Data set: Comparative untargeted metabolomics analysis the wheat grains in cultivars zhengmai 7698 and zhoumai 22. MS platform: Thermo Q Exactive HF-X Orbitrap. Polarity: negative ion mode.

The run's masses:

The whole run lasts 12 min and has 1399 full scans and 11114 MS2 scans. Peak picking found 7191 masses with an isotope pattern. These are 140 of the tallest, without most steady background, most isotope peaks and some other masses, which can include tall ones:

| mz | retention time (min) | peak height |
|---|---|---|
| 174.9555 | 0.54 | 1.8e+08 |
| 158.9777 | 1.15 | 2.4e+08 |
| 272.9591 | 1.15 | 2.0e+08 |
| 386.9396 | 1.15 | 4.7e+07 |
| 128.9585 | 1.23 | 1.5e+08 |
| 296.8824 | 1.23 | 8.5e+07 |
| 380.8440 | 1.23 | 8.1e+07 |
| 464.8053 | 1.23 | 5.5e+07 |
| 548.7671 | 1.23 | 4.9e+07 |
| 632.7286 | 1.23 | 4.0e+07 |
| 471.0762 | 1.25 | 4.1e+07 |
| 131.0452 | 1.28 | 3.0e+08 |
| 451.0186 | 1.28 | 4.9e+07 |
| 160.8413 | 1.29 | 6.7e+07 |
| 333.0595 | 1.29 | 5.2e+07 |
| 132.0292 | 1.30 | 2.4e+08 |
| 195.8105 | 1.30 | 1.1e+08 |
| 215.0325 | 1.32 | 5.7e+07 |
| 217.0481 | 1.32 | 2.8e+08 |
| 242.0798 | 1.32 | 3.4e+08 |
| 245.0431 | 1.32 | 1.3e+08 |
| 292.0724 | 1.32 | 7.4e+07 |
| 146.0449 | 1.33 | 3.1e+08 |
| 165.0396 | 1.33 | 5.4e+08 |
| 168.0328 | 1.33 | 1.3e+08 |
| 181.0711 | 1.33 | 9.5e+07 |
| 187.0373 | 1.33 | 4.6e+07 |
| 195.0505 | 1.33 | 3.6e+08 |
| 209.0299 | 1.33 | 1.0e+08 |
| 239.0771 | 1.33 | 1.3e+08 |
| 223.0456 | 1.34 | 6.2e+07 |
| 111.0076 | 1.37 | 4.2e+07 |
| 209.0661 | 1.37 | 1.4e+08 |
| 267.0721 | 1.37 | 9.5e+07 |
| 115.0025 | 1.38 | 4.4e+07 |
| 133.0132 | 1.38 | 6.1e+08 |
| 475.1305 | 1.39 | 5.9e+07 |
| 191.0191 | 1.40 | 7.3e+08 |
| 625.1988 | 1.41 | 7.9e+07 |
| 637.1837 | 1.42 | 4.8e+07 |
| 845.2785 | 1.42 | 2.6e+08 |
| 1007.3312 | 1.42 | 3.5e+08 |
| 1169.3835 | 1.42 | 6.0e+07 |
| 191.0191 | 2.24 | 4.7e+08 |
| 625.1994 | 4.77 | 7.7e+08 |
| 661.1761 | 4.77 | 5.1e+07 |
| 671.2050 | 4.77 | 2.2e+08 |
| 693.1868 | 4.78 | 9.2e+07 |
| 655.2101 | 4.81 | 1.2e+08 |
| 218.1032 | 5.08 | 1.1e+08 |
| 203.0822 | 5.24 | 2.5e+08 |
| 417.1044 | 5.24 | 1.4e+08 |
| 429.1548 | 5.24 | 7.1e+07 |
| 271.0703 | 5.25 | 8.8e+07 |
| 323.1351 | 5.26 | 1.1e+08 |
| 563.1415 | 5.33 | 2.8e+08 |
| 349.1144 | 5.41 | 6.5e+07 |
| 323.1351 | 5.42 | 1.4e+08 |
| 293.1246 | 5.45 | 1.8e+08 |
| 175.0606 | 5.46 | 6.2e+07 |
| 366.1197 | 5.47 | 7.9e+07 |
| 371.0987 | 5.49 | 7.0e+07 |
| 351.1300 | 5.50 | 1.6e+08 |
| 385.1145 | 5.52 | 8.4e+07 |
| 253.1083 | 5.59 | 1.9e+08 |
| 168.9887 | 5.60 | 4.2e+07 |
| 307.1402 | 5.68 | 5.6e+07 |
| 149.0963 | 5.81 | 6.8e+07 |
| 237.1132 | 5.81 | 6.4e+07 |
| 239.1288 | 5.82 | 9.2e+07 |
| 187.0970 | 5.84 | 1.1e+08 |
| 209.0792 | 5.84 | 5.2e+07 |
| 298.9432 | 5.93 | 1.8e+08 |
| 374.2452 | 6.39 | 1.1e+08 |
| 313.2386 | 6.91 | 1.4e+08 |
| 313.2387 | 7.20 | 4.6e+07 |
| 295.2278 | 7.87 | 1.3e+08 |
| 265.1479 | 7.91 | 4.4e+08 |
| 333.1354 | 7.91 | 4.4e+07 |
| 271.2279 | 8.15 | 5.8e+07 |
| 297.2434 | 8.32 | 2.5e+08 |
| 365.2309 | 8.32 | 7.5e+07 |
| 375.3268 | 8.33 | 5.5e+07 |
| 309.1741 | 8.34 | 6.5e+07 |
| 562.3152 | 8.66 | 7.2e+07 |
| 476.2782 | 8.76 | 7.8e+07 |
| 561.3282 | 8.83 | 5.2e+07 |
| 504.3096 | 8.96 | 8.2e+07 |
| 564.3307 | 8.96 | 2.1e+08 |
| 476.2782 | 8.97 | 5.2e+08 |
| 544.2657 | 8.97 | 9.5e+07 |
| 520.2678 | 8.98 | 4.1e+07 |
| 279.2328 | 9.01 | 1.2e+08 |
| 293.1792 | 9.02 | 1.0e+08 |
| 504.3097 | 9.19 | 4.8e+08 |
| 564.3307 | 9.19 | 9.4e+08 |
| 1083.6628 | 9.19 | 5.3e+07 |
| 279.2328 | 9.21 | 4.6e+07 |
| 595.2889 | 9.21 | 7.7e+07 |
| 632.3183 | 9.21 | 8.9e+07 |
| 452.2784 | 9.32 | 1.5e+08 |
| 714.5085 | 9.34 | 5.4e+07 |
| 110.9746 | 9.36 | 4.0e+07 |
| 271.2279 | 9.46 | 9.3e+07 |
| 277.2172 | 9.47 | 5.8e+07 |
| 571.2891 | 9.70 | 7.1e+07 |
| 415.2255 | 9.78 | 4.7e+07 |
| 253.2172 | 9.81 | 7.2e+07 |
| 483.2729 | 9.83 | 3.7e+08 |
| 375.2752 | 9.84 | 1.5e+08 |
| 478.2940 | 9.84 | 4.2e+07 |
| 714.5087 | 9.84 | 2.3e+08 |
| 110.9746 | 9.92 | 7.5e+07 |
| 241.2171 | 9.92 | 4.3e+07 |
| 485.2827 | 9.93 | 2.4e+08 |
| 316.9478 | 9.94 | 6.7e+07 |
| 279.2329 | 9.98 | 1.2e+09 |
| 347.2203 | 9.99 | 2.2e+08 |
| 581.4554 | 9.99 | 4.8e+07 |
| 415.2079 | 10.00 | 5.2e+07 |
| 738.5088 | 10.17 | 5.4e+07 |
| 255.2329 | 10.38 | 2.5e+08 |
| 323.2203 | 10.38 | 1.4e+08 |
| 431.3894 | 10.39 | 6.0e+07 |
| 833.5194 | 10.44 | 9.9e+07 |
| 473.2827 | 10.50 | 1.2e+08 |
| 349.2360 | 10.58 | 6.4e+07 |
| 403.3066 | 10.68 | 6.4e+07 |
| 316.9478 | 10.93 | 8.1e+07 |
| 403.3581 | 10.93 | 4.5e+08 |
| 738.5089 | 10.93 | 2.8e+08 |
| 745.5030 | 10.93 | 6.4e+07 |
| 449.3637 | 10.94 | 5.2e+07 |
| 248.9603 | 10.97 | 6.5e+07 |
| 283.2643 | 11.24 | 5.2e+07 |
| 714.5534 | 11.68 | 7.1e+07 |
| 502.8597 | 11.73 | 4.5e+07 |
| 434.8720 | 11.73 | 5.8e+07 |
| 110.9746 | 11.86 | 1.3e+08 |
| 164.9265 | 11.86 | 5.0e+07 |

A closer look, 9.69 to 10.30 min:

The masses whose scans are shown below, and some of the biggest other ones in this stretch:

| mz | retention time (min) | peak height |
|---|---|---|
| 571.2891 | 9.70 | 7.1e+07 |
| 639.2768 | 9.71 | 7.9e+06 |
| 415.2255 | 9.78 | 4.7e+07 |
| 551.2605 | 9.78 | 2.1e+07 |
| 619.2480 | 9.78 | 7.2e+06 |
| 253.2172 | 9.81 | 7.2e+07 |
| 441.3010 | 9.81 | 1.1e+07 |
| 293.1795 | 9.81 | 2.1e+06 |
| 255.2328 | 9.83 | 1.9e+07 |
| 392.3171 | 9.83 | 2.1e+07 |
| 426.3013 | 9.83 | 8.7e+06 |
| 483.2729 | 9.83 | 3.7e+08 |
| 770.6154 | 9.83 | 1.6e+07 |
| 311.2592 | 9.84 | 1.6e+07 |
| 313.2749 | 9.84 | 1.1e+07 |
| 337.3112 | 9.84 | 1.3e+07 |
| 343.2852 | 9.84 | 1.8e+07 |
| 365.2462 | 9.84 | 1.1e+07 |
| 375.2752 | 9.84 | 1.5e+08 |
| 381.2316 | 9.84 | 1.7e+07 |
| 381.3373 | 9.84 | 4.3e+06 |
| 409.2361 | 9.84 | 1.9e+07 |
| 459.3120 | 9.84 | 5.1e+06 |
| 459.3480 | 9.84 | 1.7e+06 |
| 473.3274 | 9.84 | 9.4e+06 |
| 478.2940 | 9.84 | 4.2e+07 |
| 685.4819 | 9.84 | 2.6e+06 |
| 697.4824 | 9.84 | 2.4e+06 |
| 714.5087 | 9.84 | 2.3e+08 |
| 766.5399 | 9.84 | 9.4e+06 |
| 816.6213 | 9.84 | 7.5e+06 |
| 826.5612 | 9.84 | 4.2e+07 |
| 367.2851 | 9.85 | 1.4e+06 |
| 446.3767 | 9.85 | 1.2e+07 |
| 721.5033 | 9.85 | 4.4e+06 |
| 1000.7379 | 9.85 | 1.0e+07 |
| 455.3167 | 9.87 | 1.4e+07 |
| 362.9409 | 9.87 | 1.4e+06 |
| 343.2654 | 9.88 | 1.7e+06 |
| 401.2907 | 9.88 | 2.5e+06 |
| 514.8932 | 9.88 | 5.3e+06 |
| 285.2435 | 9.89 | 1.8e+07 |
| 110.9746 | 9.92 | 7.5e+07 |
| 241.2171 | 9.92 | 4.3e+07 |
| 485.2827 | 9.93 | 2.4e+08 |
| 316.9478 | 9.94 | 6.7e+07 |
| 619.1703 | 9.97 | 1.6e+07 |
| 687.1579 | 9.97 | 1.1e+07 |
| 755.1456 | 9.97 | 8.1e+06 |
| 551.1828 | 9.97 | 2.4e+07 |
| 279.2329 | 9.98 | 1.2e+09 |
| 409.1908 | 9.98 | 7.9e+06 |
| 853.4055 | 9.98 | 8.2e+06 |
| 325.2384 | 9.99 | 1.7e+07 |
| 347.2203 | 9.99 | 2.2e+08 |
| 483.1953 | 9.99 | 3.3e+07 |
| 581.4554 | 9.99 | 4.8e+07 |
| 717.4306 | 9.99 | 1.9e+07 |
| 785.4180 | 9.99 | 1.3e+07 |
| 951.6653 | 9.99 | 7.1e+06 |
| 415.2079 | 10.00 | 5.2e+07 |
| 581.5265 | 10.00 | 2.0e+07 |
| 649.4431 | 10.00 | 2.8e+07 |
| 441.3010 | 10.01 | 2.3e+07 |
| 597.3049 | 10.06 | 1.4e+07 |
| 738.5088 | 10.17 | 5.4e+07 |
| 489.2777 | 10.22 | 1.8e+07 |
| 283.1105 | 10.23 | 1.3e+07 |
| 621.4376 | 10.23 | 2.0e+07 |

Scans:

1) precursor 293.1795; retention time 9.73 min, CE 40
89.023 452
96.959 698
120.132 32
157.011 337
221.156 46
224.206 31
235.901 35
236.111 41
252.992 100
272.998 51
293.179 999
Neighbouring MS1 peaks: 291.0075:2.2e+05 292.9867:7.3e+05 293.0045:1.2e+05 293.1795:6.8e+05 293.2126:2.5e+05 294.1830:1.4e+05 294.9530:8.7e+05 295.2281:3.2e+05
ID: Candidate ion formulas, none certain: C14H29O4S-, score 0.72. The first would be C14H30O4S as [M-H]-. Assuming C14H29O4S-: assigned product ions: 221.156 C11H25O2S-, 96.959 HO4S-, 89.023 C3H5O3-. The spectrum may be mixed.

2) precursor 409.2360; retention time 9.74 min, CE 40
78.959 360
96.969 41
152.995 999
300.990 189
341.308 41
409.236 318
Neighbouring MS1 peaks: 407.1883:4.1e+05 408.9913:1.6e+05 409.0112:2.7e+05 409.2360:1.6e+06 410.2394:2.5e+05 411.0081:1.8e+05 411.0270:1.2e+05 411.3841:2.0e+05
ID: Likely the lipid LPA 16:0 (C19H39O7P, [M-H]-).
Peak assignments: 78.959 O3P- | 96.969 H2O4P- | 152.995 C3H6O5P- | 409.236 C19H38O7P- (precursor)

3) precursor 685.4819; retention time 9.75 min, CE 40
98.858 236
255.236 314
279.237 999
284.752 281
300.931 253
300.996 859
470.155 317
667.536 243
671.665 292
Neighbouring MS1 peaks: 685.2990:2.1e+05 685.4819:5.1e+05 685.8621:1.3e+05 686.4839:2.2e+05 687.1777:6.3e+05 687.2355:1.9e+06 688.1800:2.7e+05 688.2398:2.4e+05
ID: Ion formula probably C38H70O8P-. Some main peaks are unassigned, so the spectrum may be mixed.

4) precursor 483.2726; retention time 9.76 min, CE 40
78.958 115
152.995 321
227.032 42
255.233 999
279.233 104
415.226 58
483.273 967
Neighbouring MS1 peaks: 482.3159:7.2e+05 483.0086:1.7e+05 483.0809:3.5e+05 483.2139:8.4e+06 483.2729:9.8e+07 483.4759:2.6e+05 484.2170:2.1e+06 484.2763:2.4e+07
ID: Lipid: LPG 16:0 (C22H45O9P, [M-H]-). Branching and the place of the chain on the backbone are not determined.
Peak assignments: 78.958 O3P- | 152.995 C3H6O5P- | 483.273 C22H44O9P- (precursor)

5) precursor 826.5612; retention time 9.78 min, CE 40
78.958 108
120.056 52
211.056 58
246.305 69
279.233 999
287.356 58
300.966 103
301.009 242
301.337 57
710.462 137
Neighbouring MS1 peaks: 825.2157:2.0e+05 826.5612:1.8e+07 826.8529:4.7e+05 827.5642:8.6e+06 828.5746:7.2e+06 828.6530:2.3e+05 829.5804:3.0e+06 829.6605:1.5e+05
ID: Ion formula probably C45H81NO10P-.

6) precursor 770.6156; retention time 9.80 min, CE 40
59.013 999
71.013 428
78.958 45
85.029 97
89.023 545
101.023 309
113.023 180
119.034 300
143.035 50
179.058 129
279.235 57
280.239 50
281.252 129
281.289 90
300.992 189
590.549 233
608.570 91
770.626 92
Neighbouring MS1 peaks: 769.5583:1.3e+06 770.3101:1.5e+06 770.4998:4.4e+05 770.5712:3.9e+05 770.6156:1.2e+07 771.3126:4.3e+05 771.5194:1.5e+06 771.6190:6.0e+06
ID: Likely the lipid HexCer 38:1;O3 (C44H85NO9, [M-H]-).
Peak assignments: 59.013 C2H3O2- | 71.013 C3H3O2- | 85.029 C4H5O2- | 89.023 C3H5O3- | 101.023 C4H5O3- | 113.023 C5H5O3- | 119.034 C4H7O4- | 179.058 C9H9NO3-• | 590.549 C38H72NO3-

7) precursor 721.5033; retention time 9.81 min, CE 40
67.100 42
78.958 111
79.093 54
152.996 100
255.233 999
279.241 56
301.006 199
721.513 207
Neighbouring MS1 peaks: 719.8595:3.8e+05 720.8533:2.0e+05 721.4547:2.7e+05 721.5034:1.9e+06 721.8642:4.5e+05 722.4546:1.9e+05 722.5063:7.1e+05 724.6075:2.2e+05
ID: Fragments are those of a phosphatidylglycerol (or its isomer BMP). Mass fits PG 16:0_16:0, C38H75O10P, as [M-H]-.
Peak assignments: 78.958 O3P-

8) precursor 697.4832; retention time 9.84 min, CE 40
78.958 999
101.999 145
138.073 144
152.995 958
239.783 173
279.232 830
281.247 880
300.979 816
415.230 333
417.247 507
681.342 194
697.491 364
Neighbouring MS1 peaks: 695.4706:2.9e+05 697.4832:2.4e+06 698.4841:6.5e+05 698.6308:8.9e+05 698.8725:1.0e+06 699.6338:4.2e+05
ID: Level 3: PA 18:1_18:2 | C39H71O8P | [M-H]-. Double-bond positions are not determined.
Peak assignments: 78.958 O3P- | 152.995 C3H6O5P- | 281.247 C18H33O2-

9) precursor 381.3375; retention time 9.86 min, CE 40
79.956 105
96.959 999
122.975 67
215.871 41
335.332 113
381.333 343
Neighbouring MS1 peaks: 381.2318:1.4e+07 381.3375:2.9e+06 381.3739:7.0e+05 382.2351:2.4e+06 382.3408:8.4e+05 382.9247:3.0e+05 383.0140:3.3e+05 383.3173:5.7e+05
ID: Ion formula probably C24H45O3-. This scan alone may not settle the call. The spectrum may be mixed.

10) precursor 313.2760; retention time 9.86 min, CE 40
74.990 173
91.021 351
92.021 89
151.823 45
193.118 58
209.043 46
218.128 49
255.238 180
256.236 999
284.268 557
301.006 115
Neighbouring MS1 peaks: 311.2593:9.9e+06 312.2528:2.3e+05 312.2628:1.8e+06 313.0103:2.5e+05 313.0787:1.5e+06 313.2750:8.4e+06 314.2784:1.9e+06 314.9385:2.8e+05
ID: Ion formula C19H37O3-; adduct and structure open. This scan alone may not settle the call. Some main peaks are unassigned, so the spectrum may be mixed.

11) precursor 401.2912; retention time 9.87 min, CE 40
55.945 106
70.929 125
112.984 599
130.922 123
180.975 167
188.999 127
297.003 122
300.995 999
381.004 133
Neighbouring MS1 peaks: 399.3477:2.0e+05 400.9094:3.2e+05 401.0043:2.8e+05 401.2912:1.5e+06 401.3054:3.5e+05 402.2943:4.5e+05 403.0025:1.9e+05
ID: Ion formula probably C22H41O6-. This scan alone may not settle the call. Some main peaks are unassigned, so the spectrum may be mixed.

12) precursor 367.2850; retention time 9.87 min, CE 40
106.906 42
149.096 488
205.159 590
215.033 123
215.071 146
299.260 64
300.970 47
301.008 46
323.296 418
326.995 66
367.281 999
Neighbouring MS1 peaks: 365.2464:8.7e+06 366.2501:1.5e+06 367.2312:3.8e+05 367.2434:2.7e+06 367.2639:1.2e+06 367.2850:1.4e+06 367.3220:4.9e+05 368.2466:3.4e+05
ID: Ion formula probably C22H39O4-. The spectrum may be mixed.
Peak assignments: 149.096 C10H13O- | 205.159 C14H21O- | 367.281 C22H39O4- (precursor)

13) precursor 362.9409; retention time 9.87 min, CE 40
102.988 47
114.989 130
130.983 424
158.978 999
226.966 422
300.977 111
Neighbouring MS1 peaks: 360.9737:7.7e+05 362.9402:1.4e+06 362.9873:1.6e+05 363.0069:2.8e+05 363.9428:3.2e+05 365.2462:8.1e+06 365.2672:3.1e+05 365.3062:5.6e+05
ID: Likely inorganic or metal-containing ion.

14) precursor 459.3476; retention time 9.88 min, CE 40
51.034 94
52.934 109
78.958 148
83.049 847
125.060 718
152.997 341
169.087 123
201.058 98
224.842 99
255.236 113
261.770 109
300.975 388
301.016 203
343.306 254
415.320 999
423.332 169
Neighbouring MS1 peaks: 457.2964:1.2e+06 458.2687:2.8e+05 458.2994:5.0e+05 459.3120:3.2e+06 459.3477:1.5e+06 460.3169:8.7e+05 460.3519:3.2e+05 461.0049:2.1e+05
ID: C29H47O4-; most likely C29H48O4 as [M-H]-. No structure assigned. The spectrum may be mixed.
Peak assignments: 83.049 C5H7O- | 125.060 C7H9O2- | 415.320 C27H43O3- (C2H4O lost)
Candidates for C29H48O4 [M-H]-, with the chance of each: Lexacalcitol, C=C1C(=CC=C2CCCC3(C)C2CCC3C(C)OCCCC(O)(CC)CC)CC(O)CC1O: 36% | C=C1C(=CC=C2CCCC3(C)C2CCC3C(C)C(O)CCCCC(C)(C)O)CC(O)CC1O: 17% | C=C1C(=CC=C2CC(CCO)CC3(C)C2CCC3C(C)CCCC(C)(C)O)CC(O)CC1O: 4% | other: 43%

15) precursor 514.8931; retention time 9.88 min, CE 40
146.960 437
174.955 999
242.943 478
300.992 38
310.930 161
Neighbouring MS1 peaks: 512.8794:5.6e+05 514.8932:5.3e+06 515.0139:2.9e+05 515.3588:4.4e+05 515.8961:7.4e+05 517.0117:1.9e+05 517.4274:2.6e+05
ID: Likely inorganic or metal-containing ion. This scan alone may not settle the call.

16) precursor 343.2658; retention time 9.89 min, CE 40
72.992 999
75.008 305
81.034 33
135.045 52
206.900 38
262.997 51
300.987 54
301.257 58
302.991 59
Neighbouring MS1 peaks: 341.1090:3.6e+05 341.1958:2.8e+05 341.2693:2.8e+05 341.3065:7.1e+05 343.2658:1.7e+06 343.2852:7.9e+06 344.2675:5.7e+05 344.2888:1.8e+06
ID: No annotation. The spectrum may be mixed.

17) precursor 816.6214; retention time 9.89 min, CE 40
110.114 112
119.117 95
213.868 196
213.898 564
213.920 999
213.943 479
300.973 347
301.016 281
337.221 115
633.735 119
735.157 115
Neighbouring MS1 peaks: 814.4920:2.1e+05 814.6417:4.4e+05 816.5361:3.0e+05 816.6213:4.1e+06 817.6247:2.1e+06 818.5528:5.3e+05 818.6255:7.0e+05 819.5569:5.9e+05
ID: Appears at about the same time as scan 6, and together they fit one molecule, C44H85NO9, as [M-H]- there and [M+HCOO]- here. That would make the ion C45H86NO11-.

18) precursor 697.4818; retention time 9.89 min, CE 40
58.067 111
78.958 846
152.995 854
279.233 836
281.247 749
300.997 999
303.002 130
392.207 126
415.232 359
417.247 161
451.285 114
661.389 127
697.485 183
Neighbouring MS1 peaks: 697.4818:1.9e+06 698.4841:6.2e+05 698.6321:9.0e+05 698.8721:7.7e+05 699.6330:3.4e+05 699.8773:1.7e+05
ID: Ion formula C39H70O8P-; adduct and structure open.

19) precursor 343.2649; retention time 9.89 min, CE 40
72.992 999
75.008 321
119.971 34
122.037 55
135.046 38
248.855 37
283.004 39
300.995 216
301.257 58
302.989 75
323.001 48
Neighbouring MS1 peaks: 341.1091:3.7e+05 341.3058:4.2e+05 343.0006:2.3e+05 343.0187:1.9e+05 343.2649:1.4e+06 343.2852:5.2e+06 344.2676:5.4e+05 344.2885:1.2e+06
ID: Not annotated. The spectrum may be mixed.

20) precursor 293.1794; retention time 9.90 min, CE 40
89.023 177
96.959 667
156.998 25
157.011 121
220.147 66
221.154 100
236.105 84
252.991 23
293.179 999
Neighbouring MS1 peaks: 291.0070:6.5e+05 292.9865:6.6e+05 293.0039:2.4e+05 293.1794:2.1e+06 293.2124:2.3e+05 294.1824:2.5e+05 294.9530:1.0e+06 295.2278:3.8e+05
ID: Candidate ion formulas, none certain: C14H29O4S-, score 0.61. The first would be C14H30O4S as [M-H]-. Assuming C14H29O4S-: peaks explained: 96.959 HO4S-, 89.023 C3H5O3-. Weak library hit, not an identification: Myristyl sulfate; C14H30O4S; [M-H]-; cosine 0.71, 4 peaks.

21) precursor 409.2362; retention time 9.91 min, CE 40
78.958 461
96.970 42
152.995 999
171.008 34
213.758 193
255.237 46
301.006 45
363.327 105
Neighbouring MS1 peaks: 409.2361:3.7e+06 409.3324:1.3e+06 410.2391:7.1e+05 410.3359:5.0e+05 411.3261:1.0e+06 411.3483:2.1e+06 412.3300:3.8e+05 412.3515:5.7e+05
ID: Likely the lipid LPA 16:0 (C19H39O7P, [M-H]-).
Peak assignments: 78.958 O3P- | 96.970 H2O4P- | 152.995 C3H6O5P-

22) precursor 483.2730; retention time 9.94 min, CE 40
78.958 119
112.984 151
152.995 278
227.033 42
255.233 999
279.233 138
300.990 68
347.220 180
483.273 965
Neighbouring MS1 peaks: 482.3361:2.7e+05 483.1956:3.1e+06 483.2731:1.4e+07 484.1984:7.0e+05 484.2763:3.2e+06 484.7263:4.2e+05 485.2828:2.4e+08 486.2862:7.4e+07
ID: [M-H]- of LPG 16:0, C22H45O9P (rule-based lipid annotation).
Peak assignments: 78.958 O3P- | 152.995 C3H6O5P- | 347.220 C21H31O4- | 483.273 C22H44O9P- (precursor)

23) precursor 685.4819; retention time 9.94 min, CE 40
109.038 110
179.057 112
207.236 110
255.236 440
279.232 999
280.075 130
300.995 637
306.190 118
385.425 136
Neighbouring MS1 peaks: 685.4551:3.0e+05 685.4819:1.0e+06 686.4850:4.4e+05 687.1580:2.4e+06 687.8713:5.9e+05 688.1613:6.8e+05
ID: Ion formula C38H70O8P-; adduct and structure open. This scan alone may not settle the call.

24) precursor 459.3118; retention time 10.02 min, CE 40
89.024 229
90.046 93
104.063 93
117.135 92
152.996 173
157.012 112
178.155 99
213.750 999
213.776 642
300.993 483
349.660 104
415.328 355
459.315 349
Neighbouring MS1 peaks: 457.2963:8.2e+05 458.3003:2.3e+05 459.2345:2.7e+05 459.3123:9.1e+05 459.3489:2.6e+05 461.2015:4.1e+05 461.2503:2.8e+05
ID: Ion formula probably C28H43O5-. This scan alone may not settle the call. Some main peaks are unassigned, so the spectrum may be mixed.

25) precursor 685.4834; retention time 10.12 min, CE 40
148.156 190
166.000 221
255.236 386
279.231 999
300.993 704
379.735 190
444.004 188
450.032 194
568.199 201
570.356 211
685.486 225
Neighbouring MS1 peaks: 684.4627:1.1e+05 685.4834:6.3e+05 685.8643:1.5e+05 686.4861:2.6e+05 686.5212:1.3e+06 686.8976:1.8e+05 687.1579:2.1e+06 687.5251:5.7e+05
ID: [M-H]- of C38H71O8P; probably CCCCCC=CCC=CCCCCCCCC(=O)OC(COC(=O)CCCCCCCCCCCCCCC)COP(=O)(O)OC or a near isomer.

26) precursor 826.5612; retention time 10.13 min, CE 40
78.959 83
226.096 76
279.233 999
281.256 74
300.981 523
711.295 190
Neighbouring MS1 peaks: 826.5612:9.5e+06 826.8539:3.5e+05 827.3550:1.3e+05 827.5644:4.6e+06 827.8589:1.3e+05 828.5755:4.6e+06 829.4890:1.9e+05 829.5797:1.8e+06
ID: Tentatively the lipid PC 36:4 (C44H80NO8P, [M+HCOO]-).
Peak assignments: 78.959 O3P-

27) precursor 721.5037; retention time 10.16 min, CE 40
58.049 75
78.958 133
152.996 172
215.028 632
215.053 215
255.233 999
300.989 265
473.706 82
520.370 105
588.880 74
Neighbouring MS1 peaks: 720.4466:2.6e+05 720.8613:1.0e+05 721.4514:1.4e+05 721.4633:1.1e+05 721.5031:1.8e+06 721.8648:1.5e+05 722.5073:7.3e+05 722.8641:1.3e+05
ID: Ion formula probably C38H74O10P-.

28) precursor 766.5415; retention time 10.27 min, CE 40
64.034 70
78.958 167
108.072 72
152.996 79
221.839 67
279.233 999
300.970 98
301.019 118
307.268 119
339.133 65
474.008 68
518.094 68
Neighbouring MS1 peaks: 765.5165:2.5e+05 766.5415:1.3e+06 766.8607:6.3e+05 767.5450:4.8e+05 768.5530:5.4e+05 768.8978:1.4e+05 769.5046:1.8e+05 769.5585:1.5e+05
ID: Ion formula C43H77NO8P-; adduct and structure open.

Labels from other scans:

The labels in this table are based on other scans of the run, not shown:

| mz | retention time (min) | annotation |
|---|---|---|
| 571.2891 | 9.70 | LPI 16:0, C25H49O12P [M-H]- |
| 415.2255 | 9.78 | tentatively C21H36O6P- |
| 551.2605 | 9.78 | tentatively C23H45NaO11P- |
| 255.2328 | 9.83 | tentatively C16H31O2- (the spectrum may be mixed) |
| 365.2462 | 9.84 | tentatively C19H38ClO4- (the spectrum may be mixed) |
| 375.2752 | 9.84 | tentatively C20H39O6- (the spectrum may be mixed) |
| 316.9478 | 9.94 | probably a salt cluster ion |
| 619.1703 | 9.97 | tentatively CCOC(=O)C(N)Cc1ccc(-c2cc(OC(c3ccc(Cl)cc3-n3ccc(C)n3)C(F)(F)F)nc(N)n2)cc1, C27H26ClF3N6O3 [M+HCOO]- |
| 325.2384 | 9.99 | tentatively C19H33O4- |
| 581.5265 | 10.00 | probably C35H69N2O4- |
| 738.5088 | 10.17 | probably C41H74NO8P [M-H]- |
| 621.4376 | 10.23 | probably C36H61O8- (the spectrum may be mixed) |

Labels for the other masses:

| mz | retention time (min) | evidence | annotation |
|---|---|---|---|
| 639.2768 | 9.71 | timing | probably [M-H+HCOONa]- of the molecule that gives 571.2891 (LPI 16:0) |
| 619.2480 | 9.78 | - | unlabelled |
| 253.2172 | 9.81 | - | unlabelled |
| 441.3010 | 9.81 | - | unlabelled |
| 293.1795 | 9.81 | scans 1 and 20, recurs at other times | unlabelled (perhaps background, or a peak's tail) |
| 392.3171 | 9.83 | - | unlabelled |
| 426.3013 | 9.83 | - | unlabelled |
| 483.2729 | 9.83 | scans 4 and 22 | LPG 16:0, C22H45O9P [M-H]- |
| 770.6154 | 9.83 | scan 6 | likely HexCer 38:1;O3, C44H85NO9 [M-H]- |
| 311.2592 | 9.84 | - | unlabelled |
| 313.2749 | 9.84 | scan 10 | probably C19H37O3- (the spectrum may be mixed) |
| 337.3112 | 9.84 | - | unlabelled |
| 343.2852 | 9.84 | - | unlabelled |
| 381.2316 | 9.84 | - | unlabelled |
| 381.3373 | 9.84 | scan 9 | tentatively C24H45O3- (the spectrum may be mixed) |
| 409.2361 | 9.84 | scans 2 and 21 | likely LPA 16:0, C19H39O7P [M-H]- |
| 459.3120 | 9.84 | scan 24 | tentatively C28H43O5- (the spectrum may be mixed) |
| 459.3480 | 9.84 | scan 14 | probably C29H48O4 [M-H]- (the spectrum may be mixed) |
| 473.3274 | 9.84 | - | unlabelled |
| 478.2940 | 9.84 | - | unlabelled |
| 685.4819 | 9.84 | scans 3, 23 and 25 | likely CCCCCC=CCC=CCCCCCCCC(=O)OC(COC(=O)CCCCCCCCCCCCCCC)COP(=O)(O)OC or an isomer, C38H71O8P [M-H]- |
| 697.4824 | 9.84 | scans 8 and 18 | PA 18:1_18:2, C39H71O8P [M-H]- |
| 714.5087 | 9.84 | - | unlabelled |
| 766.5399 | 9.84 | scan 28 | probably C43H77NO8P- |
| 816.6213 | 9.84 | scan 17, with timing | probably [M+HCOO]- of the molecule that gives 770.6154 (likely HexCer 38:1;O3) |
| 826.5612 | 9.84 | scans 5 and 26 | tentatively PC 36:4, C44H80NO8P [M+HCOO]- |
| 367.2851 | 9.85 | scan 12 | tentatively C22H39O4- (the spectrum may be mixed) |
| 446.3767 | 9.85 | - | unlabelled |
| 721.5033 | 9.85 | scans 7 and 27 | PG 16:0_16:0 or its isomer BMP, C38H75O10P [M-H]- |
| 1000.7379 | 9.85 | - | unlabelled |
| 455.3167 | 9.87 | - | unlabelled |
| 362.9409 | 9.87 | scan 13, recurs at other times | probably an inorganic or metal-containing ion (perhaps background, or a peak's tail) |
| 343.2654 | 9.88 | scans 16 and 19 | unlabelled |
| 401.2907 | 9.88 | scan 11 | tentatively C22H41O6- (the spectrum may be mixed) |
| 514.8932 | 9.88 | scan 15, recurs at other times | probably an inorganic or metal-containing ion (perhaps background, or a peak's tail) |
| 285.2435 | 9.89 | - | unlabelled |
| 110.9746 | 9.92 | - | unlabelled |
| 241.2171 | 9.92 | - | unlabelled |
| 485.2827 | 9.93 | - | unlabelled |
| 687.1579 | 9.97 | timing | probably [M+HCOO+HCOONa]- of the molecule that gives 619.1703 (C27H26ClF3N6O3) |
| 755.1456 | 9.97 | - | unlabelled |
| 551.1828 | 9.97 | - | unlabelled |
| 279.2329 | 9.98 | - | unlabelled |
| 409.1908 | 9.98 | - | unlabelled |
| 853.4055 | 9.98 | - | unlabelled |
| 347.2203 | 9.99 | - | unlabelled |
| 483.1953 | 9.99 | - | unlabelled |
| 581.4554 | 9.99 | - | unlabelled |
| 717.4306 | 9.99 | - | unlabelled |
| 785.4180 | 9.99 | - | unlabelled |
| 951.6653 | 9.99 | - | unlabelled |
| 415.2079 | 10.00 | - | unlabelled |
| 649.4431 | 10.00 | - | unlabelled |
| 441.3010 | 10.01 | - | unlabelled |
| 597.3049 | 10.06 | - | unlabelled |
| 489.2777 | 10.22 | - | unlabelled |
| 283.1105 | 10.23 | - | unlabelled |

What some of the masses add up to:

- At 9.70 min, 2 masses probably come from one molecule, LPI 16:0 (C25H49O12P): 571.2891 [M-H]- and 639.2768 [M-H+HCOONa]-.
- At 9.83 min, 2 masses probably come from one molecule, likely HexCer 38:1;O3 (C44H85NO9): 770.6154 [M-H]- and 816.6213 [M+HCOO]-.
- At 9.97 min, 2 masses probably come from one molecule, tentatively CCOC(=O)C(N)Cc1ccc(-c2cc(OC(c3ccc(Cl)cc3-n3ccc(C)n3)C(F)(F)F)nc(N)n2)cc1 (C27H26ClF3N6O3): 619.1703 [M+HCOO]- and 687.1579 [M+HCOO+HCOONa]-.